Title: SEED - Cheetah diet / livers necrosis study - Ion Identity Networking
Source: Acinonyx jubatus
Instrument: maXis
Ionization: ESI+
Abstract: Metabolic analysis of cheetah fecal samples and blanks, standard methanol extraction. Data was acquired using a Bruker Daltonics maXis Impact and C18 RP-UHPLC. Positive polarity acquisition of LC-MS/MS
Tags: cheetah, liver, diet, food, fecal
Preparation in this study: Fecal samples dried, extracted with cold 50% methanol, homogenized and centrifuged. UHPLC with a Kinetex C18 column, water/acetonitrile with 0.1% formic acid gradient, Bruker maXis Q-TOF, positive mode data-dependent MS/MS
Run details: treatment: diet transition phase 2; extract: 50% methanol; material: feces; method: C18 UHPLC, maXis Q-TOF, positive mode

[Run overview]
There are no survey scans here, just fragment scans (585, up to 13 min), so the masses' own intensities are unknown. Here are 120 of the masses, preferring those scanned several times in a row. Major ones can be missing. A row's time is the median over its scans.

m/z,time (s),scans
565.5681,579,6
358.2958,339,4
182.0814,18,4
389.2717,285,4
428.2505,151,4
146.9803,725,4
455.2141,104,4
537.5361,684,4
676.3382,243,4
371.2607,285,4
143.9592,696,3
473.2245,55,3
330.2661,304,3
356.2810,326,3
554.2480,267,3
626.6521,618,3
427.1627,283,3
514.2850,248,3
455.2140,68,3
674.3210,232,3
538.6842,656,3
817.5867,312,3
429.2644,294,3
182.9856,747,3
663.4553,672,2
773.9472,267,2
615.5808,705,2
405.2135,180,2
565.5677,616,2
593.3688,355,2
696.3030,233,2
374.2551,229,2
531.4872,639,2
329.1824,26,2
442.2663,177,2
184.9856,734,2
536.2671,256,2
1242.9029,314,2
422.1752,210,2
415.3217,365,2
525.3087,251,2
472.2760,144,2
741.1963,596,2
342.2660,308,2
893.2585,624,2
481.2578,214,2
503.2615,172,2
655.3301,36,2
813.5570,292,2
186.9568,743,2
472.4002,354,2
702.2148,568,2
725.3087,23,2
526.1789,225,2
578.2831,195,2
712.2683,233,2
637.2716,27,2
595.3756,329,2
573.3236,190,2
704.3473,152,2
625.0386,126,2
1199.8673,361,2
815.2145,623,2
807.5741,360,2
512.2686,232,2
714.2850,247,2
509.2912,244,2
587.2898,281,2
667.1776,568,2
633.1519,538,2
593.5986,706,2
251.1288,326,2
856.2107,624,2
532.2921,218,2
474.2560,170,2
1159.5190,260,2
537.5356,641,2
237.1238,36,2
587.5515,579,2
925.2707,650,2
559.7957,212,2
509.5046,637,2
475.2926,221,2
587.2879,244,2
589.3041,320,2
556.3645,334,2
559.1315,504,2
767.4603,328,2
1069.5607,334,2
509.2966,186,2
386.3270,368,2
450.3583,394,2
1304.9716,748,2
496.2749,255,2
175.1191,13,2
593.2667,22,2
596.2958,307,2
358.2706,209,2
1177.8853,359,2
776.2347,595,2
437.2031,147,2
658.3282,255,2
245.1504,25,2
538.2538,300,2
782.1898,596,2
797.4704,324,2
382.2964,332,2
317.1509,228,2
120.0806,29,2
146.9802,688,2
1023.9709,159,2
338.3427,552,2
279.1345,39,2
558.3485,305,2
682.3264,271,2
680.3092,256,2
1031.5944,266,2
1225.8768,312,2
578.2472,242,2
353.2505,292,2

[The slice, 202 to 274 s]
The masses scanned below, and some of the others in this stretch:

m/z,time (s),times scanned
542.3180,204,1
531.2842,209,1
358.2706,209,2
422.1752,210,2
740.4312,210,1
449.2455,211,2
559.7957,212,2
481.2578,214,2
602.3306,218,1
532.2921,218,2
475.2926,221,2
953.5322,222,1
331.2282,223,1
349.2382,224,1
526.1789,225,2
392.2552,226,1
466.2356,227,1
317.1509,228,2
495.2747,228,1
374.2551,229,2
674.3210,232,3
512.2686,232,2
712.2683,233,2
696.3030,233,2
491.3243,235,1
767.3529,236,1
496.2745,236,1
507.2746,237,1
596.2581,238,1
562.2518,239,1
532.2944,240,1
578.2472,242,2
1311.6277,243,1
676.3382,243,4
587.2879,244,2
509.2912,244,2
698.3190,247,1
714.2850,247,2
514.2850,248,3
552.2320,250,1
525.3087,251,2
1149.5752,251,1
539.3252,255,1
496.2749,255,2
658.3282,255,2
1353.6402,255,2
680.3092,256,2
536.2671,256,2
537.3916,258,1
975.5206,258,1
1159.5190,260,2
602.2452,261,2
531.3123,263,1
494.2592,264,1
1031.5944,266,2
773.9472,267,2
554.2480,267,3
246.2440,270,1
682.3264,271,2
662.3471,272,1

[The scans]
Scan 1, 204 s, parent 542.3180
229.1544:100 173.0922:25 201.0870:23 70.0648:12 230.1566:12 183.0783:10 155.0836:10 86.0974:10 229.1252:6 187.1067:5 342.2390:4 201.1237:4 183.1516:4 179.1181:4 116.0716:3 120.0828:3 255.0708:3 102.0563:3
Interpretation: Likely formula C25H43N5O8 ([M+H]+, ion C25H44N5O8+). Estimated probability 0.78.
Assigned peaks:
70.0648 C4H8N+
86.0974 C5H12N+
173.0922 C7H13N2O3+
183.0783 C8H11N2O3+
201.0870 C8H13N2O4+
201.1237 C9H17N2O3+
229.1544 C11H21N2O3+
342.2390 C17H32N3O4+

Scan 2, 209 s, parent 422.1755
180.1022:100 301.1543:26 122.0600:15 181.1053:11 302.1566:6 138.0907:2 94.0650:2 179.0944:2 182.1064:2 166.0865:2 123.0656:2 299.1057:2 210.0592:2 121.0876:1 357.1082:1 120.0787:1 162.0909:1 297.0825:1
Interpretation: Ion formula probably C20H28N3O5S+. Estimated probability 0.62.
Assigned peaks:
122.0600 C7H8NO+
180.1022 C10H14NO2+
301.1543 C17H21N2O3+

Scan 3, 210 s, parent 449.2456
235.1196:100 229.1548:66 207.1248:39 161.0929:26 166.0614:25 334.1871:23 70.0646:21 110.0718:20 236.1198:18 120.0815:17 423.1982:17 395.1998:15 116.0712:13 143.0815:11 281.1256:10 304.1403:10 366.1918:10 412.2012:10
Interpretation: Probably not a sample metabolite as such: magnesium adduct ion, MgC17H37N4O8+. Estimated probability 0.81.

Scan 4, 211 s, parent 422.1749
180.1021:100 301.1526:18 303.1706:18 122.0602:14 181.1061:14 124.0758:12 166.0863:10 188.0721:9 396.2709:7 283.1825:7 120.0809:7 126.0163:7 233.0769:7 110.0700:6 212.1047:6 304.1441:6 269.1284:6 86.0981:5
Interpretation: Low-mass fragments fit 120.0809 C8H10N+, 86.0981 C5H12N+.

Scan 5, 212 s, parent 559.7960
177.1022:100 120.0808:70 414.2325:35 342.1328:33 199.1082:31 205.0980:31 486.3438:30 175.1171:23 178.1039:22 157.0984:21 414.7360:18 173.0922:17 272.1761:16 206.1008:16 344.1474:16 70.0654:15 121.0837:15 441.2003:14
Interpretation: Low-mass fragments fit 70.0654 C4H8N+.

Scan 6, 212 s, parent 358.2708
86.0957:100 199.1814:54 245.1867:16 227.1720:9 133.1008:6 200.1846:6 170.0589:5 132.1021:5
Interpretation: Likely formula C18H35N3O4 ([M+H]+, ion C18H36N3O4+). Estimated probability 0.98.
Structure candidates for C18H35N3O4 [M+H]+, most likely first:
Leu-leu-leu, CC(C)CC(N)C(=O)NC(CC(C)C)C(=O)NC(CC(C)C)C(=O)O 0.15
Ile-Ile-Ile, CCC(C)C(N)C(=O)NC(C(=O)NC(C(=O)O)C(C)CC)C(C)CC 0.04
none of these 0.81
Assigned peaks:
86.0957 C5H12N+
132.1021 C6H14NO2+
133.1008 C10H13+
199.1814 C11H23N2O+
245.1867 C12H25N2O3+

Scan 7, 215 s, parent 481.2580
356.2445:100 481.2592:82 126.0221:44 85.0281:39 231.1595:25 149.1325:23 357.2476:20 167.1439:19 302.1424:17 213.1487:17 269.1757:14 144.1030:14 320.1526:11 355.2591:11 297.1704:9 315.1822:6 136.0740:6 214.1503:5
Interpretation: Likely formula C21H40N2O8S ([M+H]+, ion C21H41N2O8S+). Estimated probability 0.95. Class: Fatty Acyls.
Structure candidates for C21H40N2O8S [M+H]+, most likely first:
C[N+](C)(C)CC(CC(=O)[O-])OC(=O)CCCCCCCCCCC(=O)NCCS(=O)(=O)O (in silico) 0.22
none of these 0.78
Assigned peaks:
85.0281 C4H5O2+
126.0221 C2H8NO3S+
144.1030 C7H14NO2+
149.1325 C11H17+
167.1439 C11H19O+
213.1487 C12H21O3+
231.1595 C12H23O4+
269.1757 C15H25O4+
297.1704 C16H25O5+
302.1424 C14H24NO4S+
315.1822 C16H27O6+
320.1526 C14H26NO5S+
355.2591 C19H35N2O4+
356.2445 C19H34NO5+
481.2592 precursor

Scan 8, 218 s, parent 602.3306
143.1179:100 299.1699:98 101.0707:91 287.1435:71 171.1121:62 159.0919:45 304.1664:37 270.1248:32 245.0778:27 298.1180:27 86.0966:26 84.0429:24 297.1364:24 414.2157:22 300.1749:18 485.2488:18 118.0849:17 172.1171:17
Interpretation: Likely formula C29H43N7O7 ([M+H]+, ion C29H44N7O7+). Estimated probability 0.98.
Structure candidates for C29H43N7O7 [M+H]+, most likely first:
CC(C)CC(NC(=O)CN)C(=O)NC(CCC(N)=O)C(=O)NC(Cc1c[nH]c2ccccc12)C(=O)NC(C(=O)O)C(C)C (in silico) 0.07
CCC(C)C(NC(=O)CN)C(=O)NC(CCC(N)=O)C(=O)NC(Cc1c[nH]c2ccccc12)C(=O)NC(C(=O)O)C(C)C (in silico) 0.05
none of these 0.88
Assigned peaks:
86.0966 C5H12N+
101.0707 C4H9N2O+
143.1179 C7H15N2O+
159.0919 C10H11N2+
270.1248 C15H16N3O2+
287.1435 C21H19O+
304.1664 C16H22N3O3+
485.2488 C24H33N6O5+

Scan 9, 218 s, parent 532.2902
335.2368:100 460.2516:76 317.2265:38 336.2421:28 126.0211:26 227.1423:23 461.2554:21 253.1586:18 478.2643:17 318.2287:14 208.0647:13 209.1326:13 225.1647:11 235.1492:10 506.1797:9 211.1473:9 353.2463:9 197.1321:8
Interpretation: Likely formula C26H45NO8S ([M+H]+, ion C26H46NO8S+). Estimated probability 0.99. Class: Steroids and steroid derivatives.
Structure candidates for C26H45NO8S [M+H]+, most likely first:
CC(CCC(=O)NCCS(=O)(=O)O)C1CCC2(O)C3C(O)CC4CC(O)CC(O)C4(C)C3CCC12C 0.04
CC(CCC(=O)NCCS(=O)(=O)O)C1CCC2C3C(O)C(O)C4CC(O)CCC4(C)C3CC(O)C12C (in silico) 0.03
CC(CCC(=O)NCCS(=O)(=O)O)C1CCC2C3C(O)CC4CC(O)CC(O)C4(C)C3CC(O)C12C (in silico) 0.03
none of these 0.90
Assigned peaks:
126.0211 C2H8NO3S+
197.1321 C15H17+
208.0647 C7H14NO4S+
209.1326 C16H17+
211.1473 C16H19+
225.1647 C17H21+
227.1423 C16H19O+
235.1492 C18H19+
253.1586 C18H21O+
317.2265 C24H29+
335.2368 C24H31O+
353.2463 C24H33O2+
460.2516 C26H38NO4S+
478.2643 C26H40NO5S+ (3 H2O lost)

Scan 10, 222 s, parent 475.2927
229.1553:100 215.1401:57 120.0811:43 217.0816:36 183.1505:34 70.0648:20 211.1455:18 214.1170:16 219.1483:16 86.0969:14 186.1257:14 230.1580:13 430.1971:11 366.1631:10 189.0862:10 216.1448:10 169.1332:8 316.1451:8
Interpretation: Likely formula C25H38N4O5 ([M+H]+, ion C25H39N4O5+). Estimated probability 0.91.
Structure candidates for C25H38N4O5 [M+H]+, most likely first:
CCC(C)C(NC(=O)C1CCCN1C(=O)C(Cc1ccccc1)NC(=O)C(N)C(C)C)C(=O)O (in silico) 0.07
CCC(C)C(NC(=O)C1CCCN1C(=O)C(NC(=O)C(N)Cc1ccccc1)C(C)C)C(=O)O (in silico) 0.07
none of these 0.86
Assigned peaks:
70.0648 C4H8N+
86.0969 C5H12N+
120.0811 C8H10N+
169.1332 C9H17N2O+
183.1505 C10H19N2O+
189.0862 C7H13N2O4+
211.1455 C11H19N2O2+
215.1401 C10H19N2O3+
217.0816 C8H13N2O5+
219.1483 C13H19N2O+
229.1553 C11H21N2O3+

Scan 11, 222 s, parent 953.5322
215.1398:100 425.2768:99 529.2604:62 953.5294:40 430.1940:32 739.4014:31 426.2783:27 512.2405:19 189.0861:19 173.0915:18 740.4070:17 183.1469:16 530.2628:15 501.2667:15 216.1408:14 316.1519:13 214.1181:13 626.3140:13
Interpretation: [M+H]+ of C43H72N10O14; a weak lead is CC(C)CC(NC(=O)C(N)CC(N)=O)C(=O)NC(CCC(=O)O)C(=O)NC(C(=O)NC(CO)C(=O)N1CCCC1C(=O)N1CCCC1C(=O)NC(C(=O)NC(C(=O)O)C(C)C)C(C)C)C(C)C or something close to it. Estimated probability 0.51.
Assigned peaks:
173.0915 C7H13N2O3+
215.1398 C10H19N2O3+
953.5294 precursor

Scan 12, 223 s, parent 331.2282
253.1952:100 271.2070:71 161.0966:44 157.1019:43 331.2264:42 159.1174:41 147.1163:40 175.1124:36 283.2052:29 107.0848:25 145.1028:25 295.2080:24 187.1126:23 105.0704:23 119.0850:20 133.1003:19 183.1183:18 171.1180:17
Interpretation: Composition C21H31O3+; not identified further. Estimated probability 1.00.
Assigned peaks:
105.0704 C8H9+
107.0848 C8H11+
119.0850 C9H11+
133.1003 C10H13+
145.1028 C11H13+
147.1163 C11H15+
157.1019 C12H13+
159.1174 C12H15+
161.0966 C11H13O+
171.1180 C13H15+
175.1124 C12H15O+
183.1183 C14H15+
187.1126 C13H15O+
253.1952 C19H25+ (C2H6O3 lost)
271.2070 C19H27O+ (C2H4O2 lost)
283.2052 C20H27O+ (CH4O2 lost)
295.2080 C21H27O+ (2 H2O lost)
331.2264 precursor

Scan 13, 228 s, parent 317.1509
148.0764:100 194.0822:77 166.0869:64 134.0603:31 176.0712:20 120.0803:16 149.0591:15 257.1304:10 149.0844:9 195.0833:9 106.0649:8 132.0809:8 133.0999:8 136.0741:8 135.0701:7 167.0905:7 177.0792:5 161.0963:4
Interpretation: Likely formula C17H20N2O4 ([M+H]+, ion C17H21N2O4+). Estimated probability 0.85.
Structure candidates for C17H20N2O4 [M+H]+, most likely first:
Cc1c(C=O)[nH]c(Cc2[nH]c(C=O)c(C)c2CCC(=O)O)c1C (in silico) 0.13
Cc1c(C=O)[nH]c(Cc2[nH]c(C=O)c(CCC(=O)O)c2C)c1C (in silico) 0.03
none of these 0.84
Assigned peaks:
106.0649 C7H8N+
120.0803 C8H10N+
132.0809 C9H10N+
134.0603 C8H8NO+
148.0764 C9H10NO+
149.0591 C9H9O2+
161.0963 C11H13O+
166.0869 C9H12NO2+
176.0712 C10H10NO2+
194.0822 C10H12NO3+
257.1304 C15H17N2O2+ (C2H4O2 lost)

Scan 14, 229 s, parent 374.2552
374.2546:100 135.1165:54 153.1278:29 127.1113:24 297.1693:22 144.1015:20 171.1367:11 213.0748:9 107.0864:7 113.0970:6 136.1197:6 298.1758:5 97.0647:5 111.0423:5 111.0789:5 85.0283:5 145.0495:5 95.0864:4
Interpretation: Likely formula C19H35NO6 ([M+H]+, ion C19H36NO6+). Estimated probability 0.78.
Structure candidates for C19H35NO6 [M+H]+, most likely first:
CCCCCC(O)C1CCC(CC(=O)OC(CC(=O)[O-])C[N+](C)(C)C)O1 (in silico) 0.12
none of these 0.88
Assigned peaks:
85.0283 C4H5O2+
95.0864 C7H11+
97.0647 C6H9O+
107.0864 C8H11+
113.0970 C7H13O+
127.1113 C8H15O+
135.1165 C10H15+
144.1015 C7H14NO2+
145.0495 C6H9O4+
153.1278 C10H17O+
297.1693 C16H25O5+
374.2546 precursor

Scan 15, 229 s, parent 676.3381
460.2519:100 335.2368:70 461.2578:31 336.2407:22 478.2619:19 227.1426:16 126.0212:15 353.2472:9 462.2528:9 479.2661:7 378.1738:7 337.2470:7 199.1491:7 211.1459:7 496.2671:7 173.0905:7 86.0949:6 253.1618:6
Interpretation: Likely formula C32H53NO12S ([M+H]+, ion C32H54NO12S+). Estimated probability 0.79. Class: Steroids and steroid derivatives.
Assigned peaks:
126.0212 C2H8NO3S+
199.1491 C15H19+
227.1426 C16H19O+
253.1618 C15H25OS+
335.2368 C24H31O+
353.2472 C24H33O2+

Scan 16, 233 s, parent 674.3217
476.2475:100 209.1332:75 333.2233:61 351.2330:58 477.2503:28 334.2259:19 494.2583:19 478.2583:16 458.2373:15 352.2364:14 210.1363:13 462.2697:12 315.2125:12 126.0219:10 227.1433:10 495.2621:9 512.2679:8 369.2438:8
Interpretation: Ion formula probably C32H52NO12S+. Estimated probability 0.59.
Structure candidates for C32H51NO12S [M+H]+, most likely first:
CC(CCC(=O)NCCS(=O)(=O)O)C1CCC2C3C(O)CC4=CC(=O)CCC4(C)C3CC(OC3OC(CO)C(O)C(O)C3O)C12C (in silico) 0.08
CC(CCC(=O)NCCS(=O)(=O)O)C1CCC2C3C(OC4OC(CO)C(O)C(O)C4O)CC4=CC(=O)CCC4(C)C3CC(O)C12C (in silico) 0.04
none of these 0.88
Assigned peaks:
126.0219 C2H8NO3S+
209.1332 C16H17+
227.1433 C16H19O+
458.2373 C22H36NO9+
478.2583 C29H36NO5+
494.2583 C26H40NO6S+
512.2679 C26H42NO7S+

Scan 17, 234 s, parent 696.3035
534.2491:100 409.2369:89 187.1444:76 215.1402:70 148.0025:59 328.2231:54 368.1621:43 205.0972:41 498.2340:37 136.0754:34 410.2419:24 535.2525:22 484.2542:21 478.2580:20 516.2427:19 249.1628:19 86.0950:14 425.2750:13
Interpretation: Ion formula probably C32H51NNaO12S+. Estimated probability 0.50.
Structure candidates for C32H51NO12S [M+Na]+, most likely first:
CC(CCC(=O)NCCS(=O)(=O)O)C1CCC2C3C(O)CC4=CC(=O)CCC4(C)C3CC(OC3OC(CO)C(O)C(O)C3O)C12C (in silico) 0.14
none of these 0.86
Assigned peaks:
136.0754 C8H10NO+
215.1402 C13H20NaO+

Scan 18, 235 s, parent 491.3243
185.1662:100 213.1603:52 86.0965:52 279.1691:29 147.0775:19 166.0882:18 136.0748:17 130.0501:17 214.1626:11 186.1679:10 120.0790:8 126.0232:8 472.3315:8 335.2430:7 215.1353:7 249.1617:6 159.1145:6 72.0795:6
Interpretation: [M+H]+ of C26H42N4O5; a weak lead is CC(C)CC(N)C(=O)NC(CC(C)C)C(=O)NC(C(=O)NC(Cc1ccccc1)C(=O)O)C(C)C or something close to it. Estimated probability 0.52. Class: Polypeptides.
Assigned peaks:
86.0965 C5H12N+
130.0501 C5H8NO3+
147.0775 C5H11N2O3+
159.1145 C7H15N2O2+
166.0882 C9H12NO2+
185.1662 C10H21N2O+
213.1603 C11H21N2O2+
249.1617 C14H21N2O2+
335.2430 C18H31N4O2+

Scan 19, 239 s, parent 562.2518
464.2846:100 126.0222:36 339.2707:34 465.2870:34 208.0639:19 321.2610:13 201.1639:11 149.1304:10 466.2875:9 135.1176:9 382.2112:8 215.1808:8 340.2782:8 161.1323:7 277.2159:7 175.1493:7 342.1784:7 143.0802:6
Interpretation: Likely formula C26H45NO9S2 ([M+H-H2O]+, ion C26H44NO8S2+). Estimated probability 0.89. Class: Steroids and steroid derivatives.
Assigned peaks:
126.0222 C2H8NO3S+
135.1176 C10H15+
161.1323 C12H17+
175.1493 C13H19+
201.1639 C15H21+
208.0639 C7H14NO4S+
215.1808 C16H23+
277.2159 C18H29O2+
342.1784 C14H32NO4S2+
382.2112 C17H36NO4S2+
464.2846 C26H42NO4S+ (H2O4S lost)

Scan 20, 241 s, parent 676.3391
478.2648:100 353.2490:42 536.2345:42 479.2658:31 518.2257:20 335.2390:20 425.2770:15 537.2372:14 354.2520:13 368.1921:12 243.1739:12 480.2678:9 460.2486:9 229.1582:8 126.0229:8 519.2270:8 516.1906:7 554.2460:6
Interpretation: Likely formula C32H53NO12S ([M+H]+, ion C32H54NO12S+). Estimated probability 0.83. Class: Steroids and steroid derivatives. A better scan would help confirm this.
Assigned peaks:
126.0229 C2H8NO3S+
229.1582 C16H21O+
243.1739 C17H23O+
425.2770 C20H41O9+
516.1906 C23H34NO10S+

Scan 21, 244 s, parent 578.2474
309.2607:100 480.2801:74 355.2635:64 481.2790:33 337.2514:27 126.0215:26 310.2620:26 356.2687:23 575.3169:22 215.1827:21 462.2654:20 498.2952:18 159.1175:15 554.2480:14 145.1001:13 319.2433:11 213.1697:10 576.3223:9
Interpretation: Likely formula C26H43NO9S2 ([M+H]+, ion C26H44NO9S2+). Estimated probability 0.89. Class: Steroids and steroid derivatives.
Structure candidates for C26H43NO9S2 [M+H]+, most likely first:
CC(CCC(=O)NCCS(=O)(=O)O)C1CCC2C3CCC4CC(OS(=O)(=O)O)CCC4(C)C3CC(=O)C12C (in silico) 0.15
none of these 0.85
Assigned peaks:
126.0215 C2H8NO3S+
145.1001 C11H13+
159.1175 C12H15+
215.1827 C13H27S+
337.2514 C24H33O+
355.2635 C24H35O2+
480.2801 C26H42NO5S+ (H2O4S lost)
481.2790 C26H41O8+ (H3NOS2 lost)

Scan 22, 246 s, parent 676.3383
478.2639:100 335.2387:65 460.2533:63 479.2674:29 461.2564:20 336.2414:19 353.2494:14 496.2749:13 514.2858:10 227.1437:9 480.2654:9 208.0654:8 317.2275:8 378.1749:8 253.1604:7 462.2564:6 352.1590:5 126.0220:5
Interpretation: Likely formula C32H53NO12S ([M+H]+, ion C32H54NO12S+). Estimated probability 0.83.
Assigned peaks:
126.0220 C2H8NO3S+
208.0654 C7H14NO4S+
227.1437 C16H19O+
317.2275 C24H29+
460.2533 C22H38NO9+
480.2654 C22H42NO8S+
496.2749 C26H42NO6S+

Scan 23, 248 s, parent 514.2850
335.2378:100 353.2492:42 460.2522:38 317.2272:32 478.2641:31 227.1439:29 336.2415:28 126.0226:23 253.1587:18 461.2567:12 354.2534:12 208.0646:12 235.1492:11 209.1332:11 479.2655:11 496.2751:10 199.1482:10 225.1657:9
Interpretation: [M+H]+ of C26H43NO7S, probably 7-oxo-taurodeoxycholate, CC(CCC(=O)NCCS(=O)(=O)O)C1CCC2C3C(=O)CC4CC(O)CCC4(C)C3CC(O)C12C. Estimated probability 0.70. Class: Steroids and steroid derivatives.
Structure candidates for C26H43NO7S [M+H]+, most likely first:
7-oxo-taurodeoxycholate, CC(CCC(=O)NCCS(=O)(=O)O)C1CCC2C3C(=O)CC4CC(O)CCC4(C)C3CC(O)C12C 0.70
none of these 0.30
Assigned peaks:
126.0226 C2H8NO3S+
199.1482 C15H19+
208.0646 C7H14NO4S+
209.1332 C16H17+
227.1439 C16H19O+
235.1492 C18H19+
253.1587 C18H21O+
317.2272 C24H29+
335.2378 C24H31O+
460.2522 C26H38NO4S+ (3 H2O lost)
478.2641 C26H40NO5S+ (2 H2O lost)
496.2751 C26H42NO6S+ (H2O lost)

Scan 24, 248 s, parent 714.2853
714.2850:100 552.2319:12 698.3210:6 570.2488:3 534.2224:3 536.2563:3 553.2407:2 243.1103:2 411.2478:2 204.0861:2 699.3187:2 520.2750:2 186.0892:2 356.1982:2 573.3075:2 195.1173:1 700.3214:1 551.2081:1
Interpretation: Mass differences fit C6H10O5 to 552.2319, C6H12O6 to 534.2224.

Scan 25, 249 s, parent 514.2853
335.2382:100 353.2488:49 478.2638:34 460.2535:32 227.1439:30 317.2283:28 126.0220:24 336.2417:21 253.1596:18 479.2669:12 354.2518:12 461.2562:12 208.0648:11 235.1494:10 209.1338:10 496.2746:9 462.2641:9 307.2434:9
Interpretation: [M+H]+ of C26H43NO7S, probably 7-oxo-taurodeoxycholate, CC(CCC(=O)NCCS(=O)(=O)O)C1CCC2C3C(=O)CC4CC(O)CCC4(C)C3CC(O)C12C. Estimated probability 0.70. Class: Steroids and steroid derivatives.
Structure candidates for C26H43NO7S [M+H]+, most likely first:
7-oxo-taurodeoxycholate, CC(CCC(=O)NCCS(=O)(=O)O)C1CCC2C3C(=O)CC4CC(O)CCC4(C)C3CC(O)C12C 0.70
none of these 0.30
Assigned peaks:
126.0220 C2H8NO3S+
208.0648 C7H14NO4S+
209.1338 C16H17+
227.1439 C16H19O+
235.1494 C18H19+
253.1596 C18H21O+
460.2535 C26H38NO4S+ (3 H2O lost)
478.2638 C26H40NO5S+ (2 H2O lost)
496.2746 C26H42NO6S+ (H2O lost)

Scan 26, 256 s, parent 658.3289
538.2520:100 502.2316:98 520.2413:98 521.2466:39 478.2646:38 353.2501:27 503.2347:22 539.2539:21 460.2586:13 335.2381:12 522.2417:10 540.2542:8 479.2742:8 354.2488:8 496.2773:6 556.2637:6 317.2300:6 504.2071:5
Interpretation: Likely formula C32H51NO11S ([M+H]+, ion C32H52NO11S+). A better scan would help confirm this. Estimated probability 0.81.
Structure candidates for C32H51NO11S [M+H]+, most likely first:
CC(CCC(=O)NCCS(=O)(=O)O)C1CCC2C3C(OC4OC(CO)C(O)C(O)C4O)CC4=CC(=O)CCC4(C)C3CCC12C (in silico) 0.12
none of these 0.88
Assigned peaks:
522.2417 C23H40NO10S+
538.2520 C27H40NO8S+
556.2637 C27H42NO9S+

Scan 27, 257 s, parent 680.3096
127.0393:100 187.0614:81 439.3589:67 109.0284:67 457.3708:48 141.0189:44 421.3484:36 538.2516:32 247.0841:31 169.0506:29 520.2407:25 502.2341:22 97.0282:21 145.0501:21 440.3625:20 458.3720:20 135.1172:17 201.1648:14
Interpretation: Appears at about the same time as scan 26, and together they fit one molecule, C32H51NO11S, as [M+H]+ there and [M+Na]+ here. That would make the ion C32H51NNaO11S+.
Assigned peaks:
97.0282 C5H5O2+
109.0284 C6H5O2+
127.0393 C6H7O3+
135.1172 C10H15+
141.0189 C6H5O4+
145.0501 C6H9O4+
169.0506 C8H9O4+
187.0614 C8H11O5+
201.1648 C15H21+
457.3708 C30H49O3+
520.2407 C27H38NO7S+
538.2516 C27H40NO8S+

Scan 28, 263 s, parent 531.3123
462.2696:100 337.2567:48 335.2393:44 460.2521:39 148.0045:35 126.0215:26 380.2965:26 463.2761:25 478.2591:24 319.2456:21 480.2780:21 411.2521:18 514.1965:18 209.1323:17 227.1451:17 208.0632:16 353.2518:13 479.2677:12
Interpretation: Likely formula C26H43NO7S ([M+NH4]+, ion C26H47N2O7S+). Estimated probability 0.78. Class: Steroids and steroid derivatives.
Structure candidates, most likely first:
7-oxo-taurodeoxycholate, CC(CCC(=O)NCCS(=O)(=O)O)C1CCC2C3C(=O)CC4CC(O)CCC4(C)C3CC(O)C12C as [M+NH4]+ 0.15
CC(CCC(=O)NCCS(=O)(=O)O)C1CCC23C4C(CC(O)C12C)C1(C)CCC(O)CC1CC43O as [M+NH4]+ 0.05
CC(CCC(=O)NCCS(=O)(=O)ON)C1CCC2C3C(O)CC4CC(O)CCC4(C)C3CC(O)C12C as [M+H]+ 0.04
CC(CCC(=O)NCCS(=O)(=O)O)C1CCC2C3C(=CC(O)C12C)C1(C)CCC(O)CC1CC3O as [M+NH4]+ 0.03
none of these 0.73
Assigned peaks:
126.0215 C2H8NO3S+
208.0632 C7H14NO4S+
380.2965 C23H42NOS+
460.2521 C26H38NO4S+
478.2591 C26H40NO5S+ (2 H2O + NH3 lost)

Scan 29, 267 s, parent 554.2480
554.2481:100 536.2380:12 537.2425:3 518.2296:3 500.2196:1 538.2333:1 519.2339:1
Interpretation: Mass differences fit H2O to 536.2380, 2 H2O to 518.2296. Ranked ion formulas (unconfirmed): C27H37N3NaO8+ 0.09.

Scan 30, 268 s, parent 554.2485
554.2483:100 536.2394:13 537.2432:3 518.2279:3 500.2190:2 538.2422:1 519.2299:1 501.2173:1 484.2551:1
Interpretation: Mass differences fit H2O to 536.2394, 2 H2O to 518.2279, 3 H2O to 500.2190. Ranked ion formulas (unconfirmed): C34H37NO4P+ 0.82; C36H32N3O3+ 0.09. If right, neutral C34H36NO4P, [M+H]+. If C34H37NO4P+: fragment formulas: 536.2394 C34H35NO3P+, 501.2173 C31H34O4P+.

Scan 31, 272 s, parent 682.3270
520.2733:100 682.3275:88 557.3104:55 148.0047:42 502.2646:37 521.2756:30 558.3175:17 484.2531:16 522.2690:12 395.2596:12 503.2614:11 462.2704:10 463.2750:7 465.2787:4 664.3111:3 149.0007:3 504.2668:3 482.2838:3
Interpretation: Likely formula C32H53NO11S ([M+Na]+, ion C32H53NNaO11S+). Estimated probability 0.89.
Structure candidates for C32H53NO11S [M+Na]+, most likely first:
CC(CCC(=O)NCCS(=O)(=O)O)C1CCC2C3C(=O)CC4CC(OC5OC(CO)C(O)C(O)C5O)CCC4(C)C3CCC12C (in silico) 0.14
CC(CCC(=O)NCCS(=O)(=O)O)C1CCC2C3C(OC4OC(CO)C(O)C(O)C4O)CC4CC(=O)CCC4(C)C3CCC12C (in silico) 0.04
none of these 0.82

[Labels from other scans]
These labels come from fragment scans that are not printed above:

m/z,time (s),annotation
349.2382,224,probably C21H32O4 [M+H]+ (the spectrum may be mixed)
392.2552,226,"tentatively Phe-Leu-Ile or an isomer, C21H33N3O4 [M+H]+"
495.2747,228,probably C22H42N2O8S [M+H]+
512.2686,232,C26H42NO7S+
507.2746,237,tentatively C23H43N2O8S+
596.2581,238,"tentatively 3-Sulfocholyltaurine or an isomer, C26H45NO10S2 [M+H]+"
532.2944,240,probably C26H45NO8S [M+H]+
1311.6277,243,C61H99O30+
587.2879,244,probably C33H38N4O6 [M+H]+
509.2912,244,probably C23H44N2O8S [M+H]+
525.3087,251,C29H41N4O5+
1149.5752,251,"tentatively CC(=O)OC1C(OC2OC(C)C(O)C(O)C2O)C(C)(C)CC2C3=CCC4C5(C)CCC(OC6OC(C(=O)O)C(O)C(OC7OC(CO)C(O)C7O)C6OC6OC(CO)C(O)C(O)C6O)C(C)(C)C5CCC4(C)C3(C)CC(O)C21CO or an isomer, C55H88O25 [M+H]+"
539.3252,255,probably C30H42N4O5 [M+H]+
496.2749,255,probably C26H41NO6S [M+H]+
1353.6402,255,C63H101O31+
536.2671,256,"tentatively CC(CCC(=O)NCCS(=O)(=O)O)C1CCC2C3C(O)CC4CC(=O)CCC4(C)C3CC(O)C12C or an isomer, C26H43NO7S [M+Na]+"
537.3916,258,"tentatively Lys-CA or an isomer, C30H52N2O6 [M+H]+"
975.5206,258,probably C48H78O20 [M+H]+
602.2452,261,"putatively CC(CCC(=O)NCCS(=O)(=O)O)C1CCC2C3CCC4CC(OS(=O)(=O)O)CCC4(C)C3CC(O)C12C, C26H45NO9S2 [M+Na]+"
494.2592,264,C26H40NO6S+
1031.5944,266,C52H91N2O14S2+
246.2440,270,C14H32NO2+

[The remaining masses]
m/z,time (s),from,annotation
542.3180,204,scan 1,probably C25H43N5O8 [M+H]+
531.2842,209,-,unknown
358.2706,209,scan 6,probably C18H35N3O4 [M+H]+
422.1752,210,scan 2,tentatively C20H28N3O5S+
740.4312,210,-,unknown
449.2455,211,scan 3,probably a magnesium adduct ion
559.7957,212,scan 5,unknown
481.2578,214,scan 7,probably C21H40N2O8S [M+H]+
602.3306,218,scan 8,probably C29H43N7O7 [M+H]+
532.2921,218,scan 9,probably C26H45NO8S [M+H]+
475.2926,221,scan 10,probably C25H38N4O5 [M+H]+
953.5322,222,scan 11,"tentatively CC(C)CC(NC(=O)C(N)CC(N)=O)C(=O)NC(CCC(=O)O)C(=O)NC(C(=O)NC(CO)C(=O)N1CCCC1C(=O)N1CCCC1C(=O)NC(C(=O)NC(C(=O)O)C(C)C)C(C)C)C(C)C or an isomer, C43H72N10O14 [M+H]+"
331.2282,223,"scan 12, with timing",probably [M+H-H2O]+ of the molecule that gives 349.2382 (C21H32O4)
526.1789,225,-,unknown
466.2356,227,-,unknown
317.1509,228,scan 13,probably C17H20N2O4 [M+H]+
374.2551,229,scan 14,probably C19H35NO6 [M+H]+
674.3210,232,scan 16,tentatively C32H52NO12S+
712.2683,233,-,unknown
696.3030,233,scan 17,tentatively C32H51NNaO12S+
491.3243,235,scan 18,"tentatively CC(C)CC(N)C(=O)NC(CC(C)C)C(=O)NC(C(=O)NC(Cc1ccccc1)C(=O)O)C(C)C or an isomer, C26H42N4O5 [M+H]+"
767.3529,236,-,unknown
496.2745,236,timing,probably [M+H-2H2O]+ of the molecule that gives 532.2944 (C26H45NO8S)
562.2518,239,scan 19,probably C26H45NO9S2 [M+H-H2O]+
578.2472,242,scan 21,probably C26H43NO9S2 [M+H]+
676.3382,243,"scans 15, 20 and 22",probably C32H53NO12S [M+H]+
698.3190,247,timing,probably [M+Na]+ of the molecule that gives 676.3382 (C32H53NO12S)
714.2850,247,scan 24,unknown
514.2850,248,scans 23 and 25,"likely 7-oxo-taurodeoxycholate, C26H43NO7S [M+H]+"
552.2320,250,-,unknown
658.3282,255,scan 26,probably C32H51NO11S [M+H]+
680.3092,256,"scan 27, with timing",probably [M+Na]+ of the molecule that gives 658.3282 (C32H51NO11S)
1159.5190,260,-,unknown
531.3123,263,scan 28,probably C26H43NO7S [M+NH4]+
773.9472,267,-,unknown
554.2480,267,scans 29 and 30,unknown
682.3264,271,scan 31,probably C32H53NO11S [M+Na]+
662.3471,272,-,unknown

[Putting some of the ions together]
- At 224 s, 2 masses probably come from one molecule, C21H32O4: 349.2382 [M+H]+ and 331.2282 [M+H-H2O]+.
- At 240 s, 2 masses probably come from one molecule, C26H45NO8S: 532.2944 [M+H]+ and 496.2745 [M+H-2H2O]+.
- At 243 s, 2 masses probably come from one molecule, C32H53NO12S: 676.3382 [M+H]+ and 698.3190 [M+Na]+.
- At 255 s, 2 masses probably come from one molecule, C32H51NO11S: 658.3282 [M+H]+ and 680.3092 [M+Na]+.